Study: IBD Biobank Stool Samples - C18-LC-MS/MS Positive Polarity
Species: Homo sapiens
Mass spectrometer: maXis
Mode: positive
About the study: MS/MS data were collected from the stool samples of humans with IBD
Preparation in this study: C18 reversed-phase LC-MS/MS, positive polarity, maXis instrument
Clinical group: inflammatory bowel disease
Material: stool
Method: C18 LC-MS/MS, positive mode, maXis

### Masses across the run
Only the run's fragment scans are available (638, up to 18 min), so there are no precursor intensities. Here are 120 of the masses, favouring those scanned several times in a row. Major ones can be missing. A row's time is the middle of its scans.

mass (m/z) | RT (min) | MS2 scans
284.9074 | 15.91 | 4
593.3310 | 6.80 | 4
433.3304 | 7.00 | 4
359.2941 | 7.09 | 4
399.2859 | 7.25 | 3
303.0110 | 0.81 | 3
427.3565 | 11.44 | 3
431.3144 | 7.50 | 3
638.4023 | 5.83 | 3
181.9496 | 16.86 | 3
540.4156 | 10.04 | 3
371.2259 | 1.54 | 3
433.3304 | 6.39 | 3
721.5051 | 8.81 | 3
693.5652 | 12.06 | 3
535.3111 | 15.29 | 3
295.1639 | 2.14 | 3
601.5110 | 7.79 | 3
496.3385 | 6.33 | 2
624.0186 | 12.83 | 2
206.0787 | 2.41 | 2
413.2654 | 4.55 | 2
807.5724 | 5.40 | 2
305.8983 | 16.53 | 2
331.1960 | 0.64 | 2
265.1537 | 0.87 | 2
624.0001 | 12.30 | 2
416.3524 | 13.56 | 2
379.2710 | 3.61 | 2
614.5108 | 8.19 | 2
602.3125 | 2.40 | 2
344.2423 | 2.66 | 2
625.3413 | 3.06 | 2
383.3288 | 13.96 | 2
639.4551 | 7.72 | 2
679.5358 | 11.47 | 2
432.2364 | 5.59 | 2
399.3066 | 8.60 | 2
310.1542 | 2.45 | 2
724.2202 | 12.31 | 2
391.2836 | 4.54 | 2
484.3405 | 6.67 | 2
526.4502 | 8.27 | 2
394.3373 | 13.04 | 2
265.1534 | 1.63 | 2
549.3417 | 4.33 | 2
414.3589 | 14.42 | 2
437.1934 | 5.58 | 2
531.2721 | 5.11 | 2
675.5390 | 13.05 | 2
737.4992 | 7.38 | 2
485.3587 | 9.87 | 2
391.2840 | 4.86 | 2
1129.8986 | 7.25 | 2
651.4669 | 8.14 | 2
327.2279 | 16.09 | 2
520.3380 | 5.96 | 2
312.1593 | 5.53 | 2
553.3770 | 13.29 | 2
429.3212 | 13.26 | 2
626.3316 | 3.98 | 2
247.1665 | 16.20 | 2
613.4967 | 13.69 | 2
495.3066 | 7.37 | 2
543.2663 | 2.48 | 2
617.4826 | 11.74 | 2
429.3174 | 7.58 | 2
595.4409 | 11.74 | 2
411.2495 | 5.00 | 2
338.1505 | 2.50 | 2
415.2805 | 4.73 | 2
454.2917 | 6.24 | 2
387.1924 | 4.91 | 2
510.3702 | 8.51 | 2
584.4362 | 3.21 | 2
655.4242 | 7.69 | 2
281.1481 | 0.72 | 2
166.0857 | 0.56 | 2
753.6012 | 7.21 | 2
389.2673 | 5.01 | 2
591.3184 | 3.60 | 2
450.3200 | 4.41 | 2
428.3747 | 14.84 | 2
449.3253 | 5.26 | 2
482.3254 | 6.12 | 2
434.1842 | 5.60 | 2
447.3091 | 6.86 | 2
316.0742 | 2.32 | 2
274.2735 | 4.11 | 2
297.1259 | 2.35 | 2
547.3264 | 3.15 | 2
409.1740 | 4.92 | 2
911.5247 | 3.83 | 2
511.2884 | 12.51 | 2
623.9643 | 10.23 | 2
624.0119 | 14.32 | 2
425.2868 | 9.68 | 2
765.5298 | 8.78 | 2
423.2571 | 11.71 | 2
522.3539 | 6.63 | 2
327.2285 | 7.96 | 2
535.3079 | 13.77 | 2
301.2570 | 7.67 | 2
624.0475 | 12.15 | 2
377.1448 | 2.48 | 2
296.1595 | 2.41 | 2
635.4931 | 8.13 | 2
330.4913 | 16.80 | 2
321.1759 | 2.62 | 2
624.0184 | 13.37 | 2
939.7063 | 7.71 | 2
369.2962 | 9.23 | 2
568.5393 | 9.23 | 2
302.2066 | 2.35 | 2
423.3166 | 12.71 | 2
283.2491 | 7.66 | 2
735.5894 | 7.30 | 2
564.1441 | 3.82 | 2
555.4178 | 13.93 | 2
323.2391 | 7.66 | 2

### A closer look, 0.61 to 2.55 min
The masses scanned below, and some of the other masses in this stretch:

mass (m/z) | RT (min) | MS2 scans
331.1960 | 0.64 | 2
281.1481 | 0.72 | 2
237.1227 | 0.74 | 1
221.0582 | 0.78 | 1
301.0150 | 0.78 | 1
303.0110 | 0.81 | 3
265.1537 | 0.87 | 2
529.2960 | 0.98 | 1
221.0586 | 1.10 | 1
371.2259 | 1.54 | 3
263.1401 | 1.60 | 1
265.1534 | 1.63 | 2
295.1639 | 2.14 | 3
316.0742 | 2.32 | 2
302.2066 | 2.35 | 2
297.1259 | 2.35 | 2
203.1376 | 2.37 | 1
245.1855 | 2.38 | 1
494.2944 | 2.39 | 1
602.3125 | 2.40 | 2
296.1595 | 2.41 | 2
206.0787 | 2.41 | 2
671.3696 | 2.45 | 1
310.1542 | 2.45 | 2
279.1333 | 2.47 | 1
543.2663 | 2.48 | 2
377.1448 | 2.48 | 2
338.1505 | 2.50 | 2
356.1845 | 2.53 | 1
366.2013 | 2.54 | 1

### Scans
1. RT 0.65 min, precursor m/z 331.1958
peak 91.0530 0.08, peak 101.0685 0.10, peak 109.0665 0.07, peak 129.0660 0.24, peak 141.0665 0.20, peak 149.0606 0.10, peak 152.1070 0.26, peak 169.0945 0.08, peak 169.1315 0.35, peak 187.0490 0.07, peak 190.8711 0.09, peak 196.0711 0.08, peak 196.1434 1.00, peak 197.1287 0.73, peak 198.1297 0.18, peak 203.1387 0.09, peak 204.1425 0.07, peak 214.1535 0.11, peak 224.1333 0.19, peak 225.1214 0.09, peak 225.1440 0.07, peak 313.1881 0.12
C14H27N4O5+; most likely C14H26N4O5 as [M+H]+. No structure assigned. Confidence 0.91.
Candidates for C14H26N4O5 [M+H]+, with the chance of each: Gln-Leu-Ala, CC(C)CC(NC(=O)C(N)CCC(N)=O)C(=O)NC(C)C(=O)O (45%); Gln-Ile-Ala, CCC(C)C(NC(=O)C(N)CCC(N)=O)C(=O)NC(C)C(=O)O (11%); none of these (44%)
Fragment ions: m/z 129.0660 C5H9N2O2+; m/z 141.0665 C6H9N2O2+ loss of C8H18N2O3; m/z 152.1070 C9H14NO+ loss of C5H13N3O4; m/z 196.1434 C10H18N3O+ loss of C4H9NO4; m/z 197.1287 C10H17N2O2+ loss of C4H10N2O3; m/z 203.1387 C9H19N2O3+ loss of C5H8N2O2; m/z 214.1535 C10H20N3O2+ loss of C4H7NO3; m/z 225.1440 C8H21N2O5+ loss of C6H6N2; m/z 313.1881 C14H25N4O4+ loss of H2O

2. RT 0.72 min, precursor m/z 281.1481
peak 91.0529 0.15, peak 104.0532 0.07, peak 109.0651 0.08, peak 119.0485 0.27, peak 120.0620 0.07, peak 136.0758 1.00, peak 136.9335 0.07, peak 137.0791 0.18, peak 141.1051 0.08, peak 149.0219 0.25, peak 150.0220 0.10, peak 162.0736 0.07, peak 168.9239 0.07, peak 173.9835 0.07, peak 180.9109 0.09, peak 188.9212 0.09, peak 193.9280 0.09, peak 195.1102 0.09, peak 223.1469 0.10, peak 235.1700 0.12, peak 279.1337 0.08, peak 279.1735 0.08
[M+H]+ of C14H20N2O4; a weak lead is Tyrosyl-Valine, CC(C)C(NC(=O)C(N)Cc1ccc(O)cc1)C(=O)O or something close to it. Confidence 0.61. Likely class: Carboxylic acids and derivatives.
Fragment ions: m/z 109.0651 C7H9O+ loss of C7H12N2O3; m/z 119.0485 C8H7O+ loss of C6H14N2O3; m/z 136.0758 C8H10NO+ loss of C6H11NO3

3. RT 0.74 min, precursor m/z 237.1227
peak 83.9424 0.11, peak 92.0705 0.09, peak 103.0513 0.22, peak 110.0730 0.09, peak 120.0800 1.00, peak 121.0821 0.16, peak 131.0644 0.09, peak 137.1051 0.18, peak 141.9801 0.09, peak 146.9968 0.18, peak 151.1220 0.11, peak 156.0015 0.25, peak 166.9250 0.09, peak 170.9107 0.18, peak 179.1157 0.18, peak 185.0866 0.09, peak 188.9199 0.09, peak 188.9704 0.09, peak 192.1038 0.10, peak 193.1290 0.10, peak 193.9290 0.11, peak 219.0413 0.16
Ion formula probably C12H17N2O3+.

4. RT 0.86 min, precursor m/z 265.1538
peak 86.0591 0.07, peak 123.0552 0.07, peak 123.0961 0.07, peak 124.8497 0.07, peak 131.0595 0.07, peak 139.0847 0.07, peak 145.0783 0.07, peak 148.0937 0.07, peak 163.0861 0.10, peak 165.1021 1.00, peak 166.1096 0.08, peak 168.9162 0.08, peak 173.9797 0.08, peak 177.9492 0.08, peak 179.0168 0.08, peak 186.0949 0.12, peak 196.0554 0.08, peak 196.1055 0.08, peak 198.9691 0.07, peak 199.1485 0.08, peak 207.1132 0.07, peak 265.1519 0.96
By mass alone: 131.0595 C8H7N2+, 86.0591 C4H8NO+. Ranked ion formulas (unconfirmed): C14H21N2O3+ 0.20.

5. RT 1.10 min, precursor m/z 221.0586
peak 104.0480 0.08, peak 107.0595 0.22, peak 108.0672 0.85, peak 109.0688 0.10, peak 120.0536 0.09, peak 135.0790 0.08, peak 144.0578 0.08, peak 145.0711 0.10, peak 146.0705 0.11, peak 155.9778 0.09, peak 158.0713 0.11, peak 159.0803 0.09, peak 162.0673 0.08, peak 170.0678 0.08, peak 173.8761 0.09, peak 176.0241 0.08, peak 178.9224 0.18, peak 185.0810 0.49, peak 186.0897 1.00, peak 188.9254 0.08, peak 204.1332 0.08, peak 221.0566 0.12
C10H10ClN4+; most likely C10H9ClN4 as [M+H]+. No structure assigned. Confidence 0.78.
Candidates for C10H9ClN4 [M+H]+, with the chance of each: Cc1cc2cc3n(c2nn1)N=C(Cl)CC3 (20%); 4-(chloromethyl)-2-(4-methylpyrimidin-5-yl)pyrimidine, Cc1ncncc1-c1nccc(CCl)n1 (4%); none of these (76%)
Fragment ions: m/z 107.0595 C6H7N2+ loss of C4H3ClN2; m/z 108.0672 C6H8N2+•; m/z 146.0705 C8H8N3+ loss of C2H2ClN; m/z 158.0713 C9H8N3+ loss of CH2ClN; m/z 185.0810 C10H9N4+ loss of HCl; m/z 186.0897 C10H10N4+•; m/z 221.0566 precursor

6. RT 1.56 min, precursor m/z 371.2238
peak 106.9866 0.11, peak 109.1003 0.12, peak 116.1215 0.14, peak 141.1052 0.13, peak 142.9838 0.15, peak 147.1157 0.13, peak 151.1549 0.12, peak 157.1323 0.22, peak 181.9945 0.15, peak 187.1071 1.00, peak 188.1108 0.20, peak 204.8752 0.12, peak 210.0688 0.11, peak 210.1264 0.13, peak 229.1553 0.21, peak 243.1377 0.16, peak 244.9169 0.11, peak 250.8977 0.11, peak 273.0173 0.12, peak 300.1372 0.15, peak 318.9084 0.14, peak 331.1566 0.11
By mass alone: 147.1157 C11H15+, 109.1003 C8H13+.

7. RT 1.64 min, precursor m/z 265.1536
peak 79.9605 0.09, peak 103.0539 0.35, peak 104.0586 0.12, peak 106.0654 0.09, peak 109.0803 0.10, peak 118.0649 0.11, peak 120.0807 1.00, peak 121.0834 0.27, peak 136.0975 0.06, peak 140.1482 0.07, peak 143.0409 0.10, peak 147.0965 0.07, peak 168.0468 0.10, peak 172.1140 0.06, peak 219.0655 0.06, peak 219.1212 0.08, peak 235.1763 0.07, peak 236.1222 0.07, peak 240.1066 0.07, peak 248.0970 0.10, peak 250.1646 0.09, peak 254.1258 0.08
C14H21N2O3+; most likely C14H20N2O3 as [M+H]+. No structure assigned. Confidence 0.80. Likely class: Carboxylic acids and derivatives.
Candidates for C14H20N2O3 [M+H]+, with the chance of each: Phenylalanylvaline, CC(C)C(NC(=O)C(N)Cc1ccccc1)C(=O)O (16%); none of these (84%)
Fragment ions: m/z 103.0539 C8H7+ loss of C6H14N2O3; m/z 106.0654 C7H8N+ loss of C7H13NO3; m/z 118.0649 C8H8N+ loss of C6H13NO3; m/z 120.0807 C8H10N+ loss of C6H11NO3; m/z 136.0975 C5H14NO3+ loss of C9H7N

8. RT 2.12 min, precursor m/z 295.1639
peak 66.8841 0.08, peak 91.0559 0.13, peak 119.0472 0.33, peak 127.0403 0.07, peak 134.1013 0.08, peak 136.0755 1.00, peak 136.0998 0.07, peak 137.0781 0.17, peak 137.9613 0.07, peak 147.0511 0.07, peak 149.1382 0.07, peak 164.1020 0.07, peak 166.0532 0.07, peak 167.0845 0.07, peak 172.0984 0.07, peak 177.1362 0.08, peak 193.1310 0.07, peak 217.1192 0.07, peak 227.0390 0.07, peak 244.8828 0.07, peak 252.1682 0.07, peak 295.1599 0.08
C15H23N2O4+; most likely C15H22N2O4 as [M+H]+. No structure assigned. Confidence 0.84. Likely class: Carboxylic acids and derivatives.
Fragment ions: m/z 136.0755 C8H10NO+ loss of C7H13NO3; m/z 167.0845 C13H11+

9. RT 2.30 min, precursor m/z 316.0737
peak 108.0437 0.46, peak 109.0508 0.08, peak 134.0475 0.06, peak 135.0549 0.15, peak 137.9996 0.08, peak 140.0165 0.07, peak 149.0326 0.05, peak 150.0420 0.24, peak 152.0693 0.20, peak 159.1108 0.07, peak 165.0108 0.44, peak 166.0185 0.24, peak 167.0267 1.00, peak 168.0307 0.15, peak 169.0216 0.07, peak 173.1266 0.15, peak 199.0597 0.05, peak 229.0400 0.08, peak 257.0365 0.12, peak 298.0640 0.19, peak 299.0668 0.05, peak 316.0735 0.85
C15H14N3O3S+; most likely C15H13N3O3S as [M+H]+. No structure assigned. Confidence 0.83.
Fragment ions: m/z 108.0437 C6H6NO+; m/z 135.0549 C7H7N2O+ loss of C8H7NO2S; m/z 137.9996 C6H4NOS+ loss of C9H10N2O2; m/z 140.0165 C6H6NOS+ loss of C9H8N2O2; m/z 150.0420 C7H6N2O2+•; m/z 152.0693 C8H10NO2+ loss of C7H4N2OS; m/z 165.0108 C7H5N2OS+ loss of C8H9NO2; m/z 166.0185 C7H6N2OS+•; m/z 167.0267 C7H7N2OS+ loss of C8H7NO2; m/z 257.0365 C13H9N2O2S+ loss of C2H5NO; m/z 298.0640 C15H12N3O2S+ loss of H2O; m/z 316.0735 precursor

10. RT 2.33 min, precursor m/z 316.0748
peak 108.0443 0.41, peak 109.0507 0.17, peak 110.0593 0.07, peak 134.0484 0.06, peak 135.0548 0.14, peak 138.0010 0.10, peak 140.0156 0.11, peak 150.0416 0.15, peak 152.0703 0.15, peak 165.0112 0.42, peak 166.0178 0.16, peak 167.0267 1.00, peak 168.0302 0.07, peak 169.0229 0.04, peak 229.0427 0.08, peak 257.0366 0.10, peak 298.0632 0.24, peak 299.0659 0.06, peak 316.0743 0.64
C15H14N3O3S+; most likely C15H13N3O3S as [M+H]+. No structure assigned. Confidence 0.83.
Fragment ions: m/z 108.0443 C6H6NO+; m/z 110.0593 C6H8NO+; m/z 135.0548 C7H7N2O+ loss of C8H7NO2S; m/z 138.0010 C6H4NOS+ loss of C9H10N2O2; m/z 140.0156 C6H6NOS+ loss of C9H8N2O2; m/z 150.0416 C7H6N2O2+•; m/z 152.0703 C8H10NO2+ loss of C7H4N2OS; m/z 165.0112 C7H5N2OS+ loss of C8H9NO2; m/z 167.0267 C7H7N2OS+ loss of C8H7NO2; m/z 229.0427 C12H9N2OS+ loss of C3H5NO2; m/z 257.0366 C13H9N2O2S+ loss of C2H5NO; m/z 298.0632 C15H12N3O2S+ loss of H2O; m/z 316.0743 precursor

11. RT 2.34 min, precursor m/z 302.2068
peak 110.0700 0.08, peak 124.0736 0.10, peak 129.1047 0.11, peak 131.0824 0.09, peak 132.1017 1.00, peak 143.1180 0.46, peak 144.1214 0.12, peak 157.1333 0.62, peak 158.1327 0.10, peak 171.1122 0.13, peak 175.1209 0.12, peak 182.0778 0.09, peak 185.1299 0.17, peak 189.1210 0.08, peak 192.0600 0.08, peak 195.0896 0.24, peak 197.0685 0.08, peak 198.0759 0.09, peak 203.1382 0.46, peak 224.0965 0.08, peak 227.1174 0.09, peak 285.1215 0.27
Ion formula probably C14H28N3O4+. Confidence 0.77.
Candidates for C14H27N3O4 [M+H]+, with the chance of each: CC(C)CC(N)C(=O)NCC(=O)NC(CC(C)C)C(=O)O (8%); Val-Ala-Ile, CCC(C)C(NC(=O)C(C)NC(=O)C(N)C(C)C)C(=O)O (6%); Val-Ala-Leu, CC(C)CC(NC(=O)C(C)NC(=O)C(N)C(C)C)C(=O)O (5%); Gly-Leu-Ile, CCC(C)C(NC(=O)C(CC(C)C)NC(=O)CN)C(=O)O (4%); Gly-Ile-Leu, CCC(C)C(NC(=O)CN)C(=O)NC(CC(C)C)C(=O)O (4%); none of these (73%)
Fragment ions: m/z 132.1017 C6H14NO2+ loss of C8H14N2O2; m/z 143.1180 C7H15N2O+ loss of C7H13NO3; m/z 157.1333 C8H17N2O+ loss of C6H11NO3; m/z 171.1122 C8H15N2O2+ loss of C6H13NO2; m/z 203.1382 C9H19N2O3+ loss of C5H9NO

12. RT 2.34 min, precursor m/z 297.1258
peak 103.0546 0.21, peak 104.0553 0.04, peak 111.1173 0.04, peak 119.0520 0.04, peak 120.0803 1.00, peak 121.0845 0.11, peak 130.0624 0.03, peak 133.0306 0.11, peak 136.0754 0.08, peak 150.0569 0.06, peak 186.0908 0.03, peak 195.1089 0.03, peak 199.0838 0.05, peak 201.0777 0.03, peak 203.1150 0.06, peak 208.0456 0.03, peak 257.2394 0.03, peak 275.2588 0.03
C14H21N2O3S+; most likely C14H20N2O3S as [M+H]+. No structure assigned. Confidence 0.98. Likely class: Carboxylic acids and derivatives.
Candidates for C14H20N2O3S [M+H]+, with the chance of each: H-Phe-Met-OH, CSCCC(NC(=O)C(N)Cc1ccccc1)C(=O)O (16%); none of these (84%)
Fragment ions: m/z 103.0546 C8H7+ loss of C6H14N2O3S; m/z 120.0803 C8H10N+ loss of C6H11NO3S; m/z 133.0306 C5H9O2S+ loss of C9H12N2O; m/z 136.0754 C8H10NO+ loss of C6H11NO2S

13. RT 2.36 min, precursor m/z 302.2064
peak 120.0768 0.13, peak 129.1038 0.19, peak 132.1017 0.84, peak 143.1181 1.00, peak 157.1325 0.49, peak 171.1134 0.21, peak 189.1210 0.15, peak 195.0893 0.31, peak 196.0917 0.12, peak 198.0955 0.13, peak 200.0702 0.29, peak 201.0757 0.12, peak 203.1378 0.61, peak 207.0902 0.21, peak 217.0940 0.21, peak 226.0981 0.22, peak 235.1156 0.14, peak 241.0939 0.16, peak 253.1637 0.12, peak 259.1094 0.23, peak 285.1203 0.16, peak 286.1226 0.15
Ion formula probably C14H28N3O4+.

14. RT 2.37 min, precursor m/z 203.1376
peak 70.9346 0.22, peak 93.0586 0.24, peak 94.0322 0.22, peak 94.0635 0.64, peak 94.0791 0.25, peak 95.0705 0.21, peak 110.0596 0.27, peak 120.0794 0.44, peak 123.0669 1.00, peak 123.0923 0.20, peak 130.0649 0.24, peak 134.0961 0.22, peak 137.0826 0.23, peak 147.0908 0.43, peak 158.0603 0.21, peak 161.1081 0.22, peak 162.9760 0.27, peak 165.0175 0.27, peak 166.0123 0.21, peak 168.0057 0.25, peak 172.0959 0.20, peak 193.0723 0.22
Precursor loses CH5N to 172.0959.

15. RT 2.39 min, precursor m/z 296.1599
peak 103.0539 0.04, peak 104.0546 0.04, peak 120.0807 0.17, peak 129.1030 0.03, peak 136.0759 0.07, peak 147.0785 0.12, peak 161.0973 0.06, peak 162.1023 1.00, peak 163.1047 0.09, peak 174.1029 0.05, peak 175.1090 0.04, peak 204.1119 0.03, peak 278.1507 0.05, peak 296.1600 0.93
C14H22N3O4+; most likely C14H21N3O4 as [M+H]+. No structure assigned. Confidence 0.74.
Candidates for C14H21N3O4 [M+H]+, with the chance of each: Cc1cc2nc(N)n(CC(O)C(O)C(O)CO)c2cc1C (in silico) (19%); none of these (81%)
Fragment ions: m/z 120.0807 C8H10N+ loss of C6H12N2O4; m/z 136.0759 C8H10NO+ loss of C6H12N2O3; m/z 147.0785 C8H9N3+•; m/z 162.1023 C9H12N3+ loss of C5H10O4; m/z 174.1029 C10H12N3+ loss of C4H10O4; m/z 278.1507 C14H20N3O3+ loss of H2O; m/z 296.1600 precursor

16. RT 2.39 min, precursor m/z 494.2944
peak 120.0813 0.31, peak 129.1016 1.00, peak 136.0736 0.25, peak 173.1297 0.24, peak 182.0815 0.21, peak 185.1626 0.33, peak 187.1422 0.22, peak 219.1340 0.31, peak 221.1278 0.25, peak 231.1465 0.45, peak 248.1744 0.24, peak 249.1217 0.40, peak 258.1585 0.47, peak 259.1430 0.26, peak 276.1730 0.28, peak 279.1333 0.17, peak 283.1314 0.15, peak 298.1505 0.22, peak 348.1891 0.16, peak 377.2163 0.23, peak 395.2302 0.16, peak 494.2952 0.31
Ion formula probably C24H40N5O6+. Confidence 0.56.
Fragment ions: m/z 120.0813 C8H10N+; m/z 129.1016 C6H13N2O+; m/z 182.0815 C9H12NO3+; m/z 219.1340 C9H19N2O4+; m/z 221.1278 C12H17N2O2+; m/z 248.1744 C14H22N3O+; m/z 258.1585 C15H20N3O+; m/z 259.1430 C15H19N2O2+; m/z 276.1730 C17H24O3+•; m/z 279.1333 C14H19N2O4+; m/z 298.1505 C12H20N5O4+ loss of C12H20O2; m/z 377.2163 C19H29N4O4+ loss of C5H11NO2; m/z 494.2952 precursor

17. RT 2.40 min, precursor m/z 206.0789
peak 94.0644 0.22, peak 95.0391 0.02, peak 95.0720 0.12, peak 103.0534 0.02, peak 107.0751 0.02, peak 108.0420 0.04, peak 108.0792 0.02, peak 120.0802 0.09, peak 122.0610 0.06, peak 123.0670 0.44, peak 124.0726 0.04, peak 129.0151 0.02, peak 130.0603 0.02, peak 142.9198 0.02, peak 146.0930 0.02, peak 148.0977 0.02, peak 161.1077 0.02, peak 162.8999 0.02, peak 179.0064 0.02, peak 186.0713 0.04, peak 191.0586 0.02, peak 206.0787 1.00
By mass alone: 120.0802 C8H10N+, 94.0644 C6H8N+. Often a marker: 120.0802 (phenylalanine immonium); isomers are possible.

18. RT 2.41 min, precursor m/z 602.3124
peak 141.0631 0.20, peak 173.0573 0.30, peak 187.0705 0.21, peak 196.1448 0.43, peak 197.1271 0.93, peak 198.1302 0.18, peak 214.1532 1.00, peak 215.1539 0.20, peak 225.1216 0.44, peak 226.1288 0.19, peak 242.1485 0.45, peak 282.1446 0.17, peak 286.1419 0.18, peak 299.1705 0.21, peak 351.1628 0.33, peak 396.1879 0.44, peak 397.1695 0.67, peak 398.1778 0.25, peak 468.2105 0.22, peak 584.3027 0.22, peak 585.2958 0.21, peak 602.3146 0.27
C25H44N7O10+; most likely C25H43N7O10 as [M+H]+. No structure assigned. Confidence 0.97. Likely class: Carboxylic acids and derivatives.
Fragment ions: m/z 173.0573 C7H5N6+; m/z 187.0705 C7H11N2O4+; m/z 196.1448 C10H18N3O+; m/z 242.1485 C11H20N3O3+; m/z 584.3027 C25H42N7O9+ loss of H2O; m/z 602.3146 precursor

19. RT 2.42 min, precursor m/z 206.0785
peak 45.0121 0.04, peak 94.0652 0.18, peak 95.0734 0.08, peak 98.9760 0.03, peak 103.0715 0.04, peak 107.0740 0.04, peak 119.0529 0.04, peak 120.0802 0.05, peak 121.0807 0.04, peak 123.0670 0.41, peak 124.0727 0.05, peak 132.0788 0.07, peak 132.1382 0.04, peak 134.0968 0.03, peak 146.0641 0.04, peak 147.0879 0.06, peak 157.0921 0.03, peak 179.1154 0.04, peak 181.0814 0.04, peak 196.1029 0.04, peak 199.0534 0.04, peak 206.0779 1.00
Precursor loses C2H2O3 to 132.0788. By mass alone: 134.0968 C9H12N+, 120.0802 C8H10N+, 94.0652 C6H8N+.

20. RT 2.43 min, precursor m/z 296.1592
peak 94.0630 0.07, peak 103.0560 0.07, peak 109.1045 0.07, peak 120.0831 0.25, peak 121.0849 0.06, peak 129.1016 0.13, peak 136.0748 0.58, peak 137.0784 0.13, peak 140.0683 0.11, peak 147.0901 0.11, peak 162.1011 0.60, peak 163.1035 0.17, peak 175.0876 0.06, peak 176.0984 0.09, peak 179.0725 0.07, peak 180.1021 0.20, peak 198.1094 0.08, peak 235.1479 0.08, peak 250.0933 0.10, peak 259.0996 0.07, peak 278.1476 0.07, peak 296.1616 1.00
The ion is C14H22N3O4+. A better scan would help confirm this.

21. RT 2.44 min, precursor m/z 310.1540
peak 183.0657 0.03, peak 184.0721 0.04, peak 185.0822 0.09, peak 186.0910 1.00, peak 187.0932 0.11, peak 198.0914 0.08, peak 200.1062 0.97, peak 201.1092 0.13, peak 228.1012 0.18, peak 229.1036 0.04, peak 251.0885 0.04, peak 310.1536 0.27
C18H20N3O2+; most likely C18H19N3O2 as [M+H]+. No structure assigned. Confidence 0.92. Likely class: Indoles and derivatives.
Candidates for C18H19N3O2 [M+H]+, with the chance of each: Cc1nccn1CC1CCc2c(c3cccc(O)c3n2C)C1=O (27%); Cc1nccn1CC1CCc2c(c3ccc(O)cc3n2C)C1=O (13%); Cc1nccn1CC1CCc2c(c3cc(O)ccc3n2C)C1=O (10%); none of these (50%)
Fragment ions: m/z 186.0910 C12H12NO+ loss of C6H8N2O; m/z 198.0914 C13H12NO+ loss of C5H8N2O; m/z 200.1062 C13H14NO+ loss of C5H6N2O; m/z 228.1012 C14H14NO2+ loss of C4H6N2; m/z 310.1536 precursor

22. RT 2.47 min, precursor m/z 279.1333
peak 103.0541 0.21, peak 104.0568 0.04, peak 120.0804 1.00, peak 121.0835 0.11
C14H19N2O4+; most likely C14H18N2O4 as [M+H]+. No structure assigned. Confidence 0.93. Likely class: Carboxylic acids and derivatives.
Candidates for C14H18N2O4 [M+H]+, with the chance of each: 2-(2-acetamidopropanoylamino)-3-phenylpropanoic acid, CC(=O)NC(C)C(=O)NC(Cc1ccccc1)C(=O)O (7%); NC(Cc1ccccc1)C(=O)N1CC(O)CC1C(=O)O (5%); 2-[[(2S)-2-acetamido-3-phenylpropanoyl]amino]propanoic acid, CC(=O)NC(Cc1ccccc1)C(=O)NC(C)C(=O)O (3%); none of these (85%)
Fragment ions: m/z 103.0541 C8H7+ loss of C6H12N2O4; m/z 120.0804 C8H10N+ loss of C6H9NO4

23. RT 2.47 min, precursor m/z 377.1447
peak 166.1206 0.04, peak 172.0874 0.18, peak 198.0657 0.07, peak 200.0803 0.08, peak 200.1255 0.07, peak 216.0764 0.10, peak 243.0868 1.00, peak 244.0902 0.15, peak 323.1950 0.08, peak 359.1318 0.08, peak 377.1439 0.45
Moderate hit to Riboflavin, O=c1[nH]c(=O)nc2n(CC(O)C(O)C(O)CO)c3cc(C)c(C)cc3nc1-2; C17H20N4O6 as [M+H]+. The formula is firmer than the structure. Compound class: Organoheterocyclic compounds / Pteridines and derivatives.
Fragment ions: m/z 172.0874 C10H10N3+; m/z 198.0657 C11H8N3O+ loss of C6H13NO5; m/z 200.0803 C11H10N3O+ loss of C6H11NO5; m/z 377.1439 precursor

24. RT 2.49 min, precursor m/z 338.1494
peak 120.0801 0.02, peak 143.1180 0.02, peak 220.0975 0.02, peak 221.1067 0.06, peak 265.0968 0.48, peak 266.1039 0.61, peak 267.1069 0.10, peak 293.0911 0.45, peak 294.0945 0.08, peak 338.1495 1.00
[M+H]+, C19H19N3O3, Cc1ccc2nc(-c3ccc(C(=O)O)cc3)c(CC(=O)N(C)C)n2c1, Zolpidem carboxylic acid [level 2]. Class: Organoheterocyclic compounds > Azoles.
Fragment ions: m/z 220.0975 C12H14NO3+ loss of C7H6N2; m/z 221.1067 C15H13N2+ loss of C4H7NO3; m/z 265.0968 C16H13N2O2+ loss of C3H7NO; m/z 266.1039 C16H14N2O2+•; m/z 293.0911 C17H13N2O3+ loss of C2H7N; m/z 338.1495 precursor

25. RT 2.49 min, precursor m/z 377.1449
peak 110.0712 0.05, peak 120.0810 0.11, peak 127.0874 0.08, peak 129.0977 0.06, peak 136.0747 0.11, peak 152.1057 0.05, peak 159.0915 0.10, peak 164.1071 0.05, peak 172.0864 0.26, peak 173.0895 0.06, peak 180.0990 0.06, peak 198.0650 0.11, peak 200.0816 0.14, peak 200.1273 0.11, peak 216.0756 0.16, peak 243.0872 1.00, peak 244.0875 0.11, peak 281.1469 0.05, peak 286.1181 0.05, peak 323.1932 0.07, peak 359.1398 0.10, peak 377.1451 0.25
[M+H]+ of C17H20N4O6; best candidate, uncertain: Riboflavin, Cc1cc2nc3c(=O)[nH]c(=O)nc-3n(CC(O)C(O)C(O)CO)c2cc1C. Confidence 0.69. Likely class: Pteridines and derivatives.
Candidates for C17H20N4O6 [M+H]+, with the chance of each: Riboflavin, Cc1cc2nc3c(=O)[nH]c(=O)nc-3n(CC(O)C(O)C(O)CO)c2cc1C (69%); Cc1cc2nc(-c3nnco3)c(=O)n(CC(O)C(O)C(O)CO)c2cc1C (8%); Cc1cc2nc3[nH]c(=O)n(CC(O)C(O)C(O)CO)c(=O)c3nc2cc1C (7%); Cc1cccc2c1nc1c(=O)n(C)c(=O)nc-1n2CC(O)C(O)C(O)CO (4%); none of these (12%)
Fragment ions: m/z 110.0712 C5H8N3+; m/z 120.0810 C8H10N+; m/z 136.0747 C8H10NO+; m/z 159.0915 C10H11N2+; m/z 164.1071 C10H14NO+; m/z 172.0864 C10H10N3+; m/z 198.0650 C11H8N3O+ loss of C6H13NO5; m/z 200.0816 C11H10N3O+ loss of C6H11NO5; m/z 216.0756 C11H10N3O2+ loss of C6H11NO4; m/z 286.1181 C15H16N3O3+ loss of C2H5NO3; m/z 377.1451 precursor

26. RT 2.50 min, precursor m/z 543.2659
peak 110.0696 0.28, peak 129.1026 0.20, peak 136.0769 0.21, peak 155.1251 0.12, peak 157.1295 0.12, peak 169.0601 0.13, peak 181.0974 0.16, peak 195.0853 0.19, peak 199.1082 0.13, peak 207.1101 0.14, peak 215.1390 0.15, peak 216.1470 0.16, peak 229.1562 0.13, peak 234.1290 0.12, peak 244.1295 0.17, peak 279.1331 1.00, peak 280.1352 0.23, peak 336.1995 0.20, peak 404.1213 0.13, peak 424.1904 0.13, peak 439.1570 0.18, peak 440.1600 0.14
By mass alone: 169.0601 C7H9N2O3+, 129.1026 C6H13N2O+.

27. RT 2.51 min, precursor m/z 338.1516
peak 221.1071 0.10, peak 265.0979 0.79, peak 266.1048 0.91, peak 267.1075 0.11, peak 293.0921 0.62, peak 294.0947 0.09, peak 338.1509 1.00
[M+H]+ of C19H19N3O3, probably Zolpidem carboxylic acid, Cc1ccc2nc(-c3ccc(C(=O)O)cc3)c(CC(=O)N(C)C)n2c1. Confidence 0.86. Likely class: Azoles.
Candidates for C19H19N3O3 [M+H]+, with the chance of each: Zolpidem carboxylic acid, Cc1ccc2nc(-c3ccc(C(=O)O)cc3)c(CC(=O)N(C)C)n2c1 (86%); Cc1ccc(-c2nc3ccc(C(=O)O)cn3c2CC(=O)N(C)C)cc1 (9%); none of these (5%)
Fragment ions: m/z 221.1071 C15H13N2+ loss of C4H7NO3; m/z 265.0979 C16H13N2O2+ loss of C3H7NO; m/z 266.1048 C16H14N2O2+•; m/z 293.0921 C17H13N2O3+ loss of C2H7N; m/z 338.1509 precursor

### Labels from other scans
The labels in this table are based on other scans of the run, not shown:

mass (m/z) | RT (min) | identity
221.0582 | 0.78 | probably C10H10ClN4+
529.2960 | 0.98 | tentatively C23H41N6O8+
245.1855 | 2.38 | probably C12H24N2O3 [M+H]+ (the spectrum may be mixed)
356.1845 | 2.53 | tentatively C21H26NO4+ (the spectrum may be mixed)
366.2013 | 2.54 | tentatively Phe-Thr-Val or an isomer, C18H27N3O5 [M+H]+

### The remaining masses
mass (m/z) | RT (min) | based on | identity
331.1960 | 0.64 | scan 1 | probably C14H26N4O5 [M+H]+
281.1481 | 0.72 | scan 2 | tentatively Tyrosyl-Valine or an isomer, C14H20N2O4 [M+H]+
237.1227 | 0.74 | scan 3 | tentatively C12H17N2O3+
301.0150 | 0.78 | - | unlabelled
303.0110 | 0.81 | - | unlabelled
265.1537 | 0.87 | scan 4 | unlabelled
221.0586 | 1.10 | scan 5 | probably C10H9ClN4 [M+H]+
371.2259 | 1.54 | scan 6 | unlabelled
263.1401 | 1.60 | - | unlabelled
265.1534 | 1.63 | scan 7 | probably C14H20N2O3 [M+H]+
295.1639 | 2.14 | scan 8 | probably C15H22N2O4 [M+H]+
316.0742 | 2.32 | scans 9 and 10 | probably C15H13N3O3S [M+H]+
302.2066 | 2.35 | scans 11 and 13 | tentatively C14H28N3O4+
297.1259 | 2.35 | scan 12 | probably C14H20N2O3S [M+H]+
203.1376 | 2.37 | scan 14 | unlabelled
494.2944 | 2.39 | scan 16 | tentatively C24H40N5O6+
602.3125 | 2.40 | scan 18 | probably C25H43N7O10 [M+H]+
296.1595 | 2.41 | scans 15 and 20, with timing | probably [M+NH4]+ of the molecule that gives 279.1333 (C14H18N2O4)
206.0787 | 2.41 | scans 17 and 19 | unlabelled
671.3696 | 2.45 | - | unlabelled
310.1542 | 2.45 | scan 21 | probably C18H19N3O2 [M+H]+
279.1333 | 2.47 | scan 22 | probably C14H18N2O4 [M+H]+
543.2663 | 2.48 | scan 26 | unlabelled
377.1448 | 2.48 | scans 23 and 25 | tentatively Riboflavin or an isomer, C17H20N4O6 [M+H]+
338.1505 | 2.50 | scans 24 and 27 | putatively Zolpidem carboxylic acid, C19H19N3O3 [M+H]+

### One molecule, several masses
- At 2.47 min, 2 masses probably come from one molecule, C14H18N2O4: 279.1333 [M+H]+ and 296.1595 [M+NH4]+.